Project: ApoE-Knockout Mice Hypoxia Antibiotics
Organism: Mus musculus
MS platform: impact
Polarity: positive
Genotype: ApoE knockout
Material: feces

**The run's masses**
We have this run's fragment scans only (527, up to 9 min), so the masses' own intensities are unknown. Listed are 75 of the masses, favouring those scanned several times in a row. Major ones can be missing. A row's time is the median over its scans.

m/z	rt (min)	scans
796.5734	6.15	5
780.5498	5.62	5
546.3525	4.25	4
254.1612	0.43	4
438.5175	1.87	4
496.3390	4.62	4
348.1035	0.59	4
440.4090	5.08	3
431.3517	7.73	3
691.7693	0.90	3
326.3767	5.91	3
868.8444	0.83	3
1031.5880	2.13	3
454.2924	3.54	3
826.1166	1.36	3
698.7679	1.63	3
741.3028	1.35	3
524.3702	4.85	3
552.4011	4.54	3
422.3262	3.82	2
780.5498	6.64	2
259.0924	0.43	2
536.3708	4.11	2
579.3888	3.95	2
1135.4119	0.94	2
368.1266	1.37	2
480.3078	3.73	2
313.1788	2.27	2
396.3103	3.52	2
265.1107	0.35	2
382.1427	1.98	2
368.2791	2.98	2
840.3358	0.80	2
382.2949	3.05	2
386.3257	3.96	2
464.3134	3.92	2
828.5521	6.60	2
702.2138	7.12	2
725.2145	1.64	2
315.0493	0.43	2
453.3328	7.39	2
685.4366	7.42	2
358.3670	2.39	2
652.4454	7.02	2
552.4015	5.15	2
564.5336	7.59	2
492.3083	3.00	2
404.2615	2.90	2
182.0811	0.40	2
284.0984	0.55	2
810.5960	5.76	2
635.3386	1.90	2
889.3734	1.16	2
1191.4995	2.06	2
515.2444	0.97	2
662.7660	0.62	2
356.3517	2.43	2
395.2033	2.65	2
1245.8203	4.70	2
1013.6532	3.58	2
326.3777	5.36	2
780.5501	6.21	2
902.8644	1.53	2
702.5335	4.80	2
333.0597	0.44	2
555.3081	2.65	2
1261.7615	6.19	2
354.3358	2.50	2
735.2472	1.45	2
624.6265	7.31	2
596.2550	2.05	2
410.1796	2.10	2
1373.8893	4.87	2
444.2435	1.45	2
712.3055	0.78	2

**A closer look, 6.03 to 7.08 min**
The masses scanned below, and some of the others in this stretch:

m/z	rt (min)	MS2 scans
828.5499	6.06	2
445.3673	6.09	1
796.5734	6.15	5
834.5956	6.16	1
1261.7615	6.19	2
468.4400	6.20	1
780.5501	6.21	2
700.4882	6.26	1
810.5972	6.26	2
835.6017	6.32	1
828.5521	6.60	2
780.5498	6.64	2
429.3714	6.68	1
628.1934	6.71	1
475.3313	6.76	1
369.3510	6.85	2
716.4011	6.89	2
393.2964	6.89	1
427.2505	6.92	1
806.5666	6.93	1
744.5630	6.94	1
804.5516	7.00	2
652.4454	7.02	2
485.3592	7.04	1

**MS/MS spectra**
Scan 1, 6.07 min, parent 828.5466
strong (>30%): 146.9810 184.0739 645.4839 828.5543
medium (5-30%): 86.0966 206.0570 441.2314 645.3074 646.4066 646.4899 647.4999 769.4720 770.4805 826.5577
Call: Tentative composition C46H80NNaO8P+. Likely class: Glycerophospholipids. This scan alone may not settle the call.
Assigned peaks:
- 86.0966 = C5H12N+
- 146.9810 = C2H5NaO4P+
- 770.4805 = C43H72NaO8P+•
- 828.5543 = C46H80NNaO8P+ precursor

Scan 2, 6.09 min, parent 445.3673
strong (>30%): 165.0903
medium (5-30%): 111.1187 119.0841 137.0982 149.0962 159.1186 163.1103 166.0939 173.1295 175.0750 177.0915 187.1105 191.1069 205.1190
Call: Likely formula C29H48O3 ([M+H]+, ion C29H49O3+). Likely class: Prenol lipids.
Assigned peaks:
- 149.0962 = C10H13O+
- 165.0903 = C10H13O2+
- 175.0750 = C11H11O2+
- 177.0915 = C11H13O2+
- 187.1105 = C13H15O+
- 191.1069 = C12H15O2+

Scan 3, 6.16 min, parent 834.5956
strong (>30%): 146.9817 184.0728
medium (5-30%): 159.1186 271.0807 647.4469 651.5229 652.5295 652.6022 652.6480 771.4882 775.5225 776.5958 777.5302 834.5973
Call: Likely the lipid PC 40:6 (C48H84NO8P, [M+H]+). This scan alone may not settle the call.
Assigned peaks:
- 184.0728 = C5H15NO4P+
- 652.6022 = C44H78NO2+ (C4H7O6P lost)
- 652.6480 = C46H84O+•
- 775.5225 = C45H76O8P+ (C3H9N lost)
- 776.5958 = C46H83NO6P+ (C2H2O2 lost)
- 777.5302 = C44H76NO8P+•
- 834.5973 = C48H85NO8P+ precursor

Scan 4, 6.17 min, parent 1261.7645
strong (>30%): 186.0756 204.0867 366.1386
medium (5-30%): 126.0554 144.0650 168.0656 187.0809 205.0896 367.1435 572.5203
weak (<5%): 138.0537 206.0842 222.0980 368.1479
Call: By mass alone: 168.0656 C8H10NO3+, 144.0650 C6H10NO3+, 126.0554 C6H8NO2+.

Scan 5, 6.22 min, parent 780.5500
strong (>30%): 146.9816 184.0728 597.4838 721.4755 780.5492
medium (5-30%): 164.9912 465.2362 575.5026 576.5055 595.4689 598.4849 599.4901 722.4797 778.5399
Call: A weak lead: PC 34:2, C42H80NO8P, [M+Na]+.
Assigned peaks:
- 146.9816 = C2H5NaO4P+
- 164.9912 = C2H7NaO5P+
- 465.2362 = C23H39NaO6P+
- 721.4755 = C39H71NaO8P+ (C3H9N lost)
- 780.5492 = C42H80NNaO8P+ precursor

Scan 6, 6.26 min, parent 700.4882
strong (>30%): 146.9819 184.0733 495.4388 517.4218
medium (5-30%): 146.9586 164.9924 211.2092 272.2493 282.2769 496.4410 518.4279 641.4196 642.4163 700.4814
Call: Likely the lipid PC 28:0 (C36H72NO8P, [M+Na]+).
Assigned peaks:
- 146.9819 = C2H5NaO4P+
- 164.9924 = C2H7NaO5P+
- 700.4814 = C36H72NNaO8P+ precursor

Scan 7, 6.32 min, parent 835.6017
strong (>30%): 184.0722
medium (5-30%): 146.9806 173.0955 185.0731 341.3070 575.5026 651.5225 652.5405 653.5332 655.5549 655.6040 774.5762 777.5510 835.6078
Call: Likely the lipid PC 40:6 (C48H84NO8P, [M+H]+). The selected precursor is its M+1 isotope peak.

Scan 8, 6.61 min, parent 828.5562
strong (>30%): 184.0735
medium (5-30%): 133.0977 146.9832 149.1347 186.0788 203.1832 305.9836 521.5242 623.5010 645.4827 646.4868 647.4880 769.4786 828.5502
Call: Tentative composition C46H80NNaO8P+. This scan alone may not settle the call.
Assigned peaks:
- 146.9832 = C4H4O4P+
- 769.4786 = C43H71NaO8P+ (C3H9N lost)
- 828.5502 = C46H80NNaO8P+ precursor

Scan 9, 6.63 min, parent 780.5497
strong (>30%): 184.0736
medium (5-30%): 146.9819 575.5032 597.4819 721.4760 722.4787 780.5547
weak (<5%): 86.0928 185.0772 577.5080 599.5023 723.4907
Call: Tentative composition C42H80NNaO8P+. Likely class: Glycerophospholipids.
Assigned peaks:
- 146.9819 = C2H5NaO4P+
- 721.4760 = C39H71NaO8P+ (C3H9N lost)

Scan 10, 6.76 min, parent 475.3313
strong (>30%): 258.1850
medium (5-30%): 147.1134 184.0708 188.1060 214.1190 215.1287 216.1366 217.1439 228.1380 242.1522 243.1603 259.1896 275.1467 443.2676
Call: Tentative composition C31H43N2O2+. This scan alone may not settle the call.
Assigned peaks:
- 147.1134 = C6H15N2O2+
- 188.1060 = C12H14NO+
- 228.1380 = C15H18NO+
- 242.1522 = C16H20NO+
- 258.1850 = C17H24NO+

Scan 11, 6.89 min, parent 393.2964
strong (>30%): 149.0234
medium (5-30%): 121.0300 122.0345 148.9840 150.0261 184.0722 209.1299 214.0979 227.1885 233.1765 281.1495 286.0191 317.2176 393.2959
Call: Tentative composition C22H42NaO4+. This scan alone may not settle the call.

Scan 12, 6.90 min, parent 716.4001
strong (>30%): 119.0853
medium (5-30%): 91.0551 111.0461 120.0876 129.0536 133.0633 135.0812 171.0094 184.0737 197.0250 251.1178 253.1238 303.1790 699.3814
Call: By mass alone: 135.0812 C9H11O+, 119.0853 C9H11+, 91.0551 C7H7+.

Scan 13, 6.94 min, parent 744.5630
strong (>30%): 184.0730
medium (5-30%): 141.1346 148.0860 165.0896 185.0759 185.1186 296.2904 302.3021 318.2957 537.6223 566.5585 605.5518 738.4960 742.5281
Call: A weak lead: SM 35:4;O3, C40H75N2O7P, [M+NH4]+.
Assigned peaks:
- 148.0860 = C8H10N3+
- 184.0730 = C5H15NO4P+
- 566.5585 = C35H72N3O2+ (C5H7O5P lost)

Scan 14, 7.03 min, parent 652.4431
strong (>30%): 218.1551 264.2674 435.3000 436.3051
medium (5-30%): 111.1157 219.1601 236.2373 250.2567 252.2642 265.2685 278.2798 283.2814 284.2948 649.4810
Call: Tentative formulas, best first: C36H62NO9+ 0.16.

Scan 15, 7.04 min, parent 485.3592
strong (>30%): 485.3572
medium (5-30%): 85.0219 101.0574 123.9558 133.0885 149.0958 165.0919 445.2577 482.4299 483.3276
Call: Composition C29H50NaO4+; not identified further. This ion alone may not settle the call.

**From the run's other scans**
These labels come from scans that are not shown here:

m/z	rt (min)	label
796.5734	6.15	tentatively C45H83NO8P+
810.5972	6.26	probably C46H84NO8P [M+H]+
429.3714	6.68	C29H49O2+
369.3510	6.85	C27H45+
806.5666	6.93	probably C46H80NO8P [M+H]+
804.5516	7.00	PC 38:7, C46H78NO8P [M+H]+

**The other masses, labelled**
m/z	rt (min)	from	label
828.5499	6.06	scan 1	tentatively C46H80NNaO8P+
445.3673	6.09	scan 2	probably C29H48O3 [M+H]+
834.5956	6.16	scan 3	likely PC 40:6, C48H84NO8P [M+H]+
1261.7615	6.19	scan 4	unknown
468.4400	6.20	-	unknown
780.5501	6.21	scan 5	tentatively PC 34:2, C42H80NO8P [M+Na]+
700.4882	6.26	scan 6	likely PC 28:0, C36H72NO8P [M+Na]+
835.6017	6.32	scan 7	perhaps an isotope peak of C48H85NO8P+
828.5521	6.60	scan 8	tentatively C46H80NNaO8P+
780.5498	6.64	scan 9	tentatively C42H80NNaO8P+
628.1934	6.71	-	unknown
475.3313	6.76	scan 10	tentatively C31H43N2O2+
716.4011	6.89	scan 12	unknown
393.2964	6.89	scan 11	tentatively C22H42NaO4+
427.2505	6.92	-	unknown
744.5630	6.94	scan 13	tentatively SM 35:4;O3, C40H75N2O7P [M+NH4]+
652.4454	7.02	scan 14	unknown
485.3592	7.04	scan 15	probably C29H50NaO4+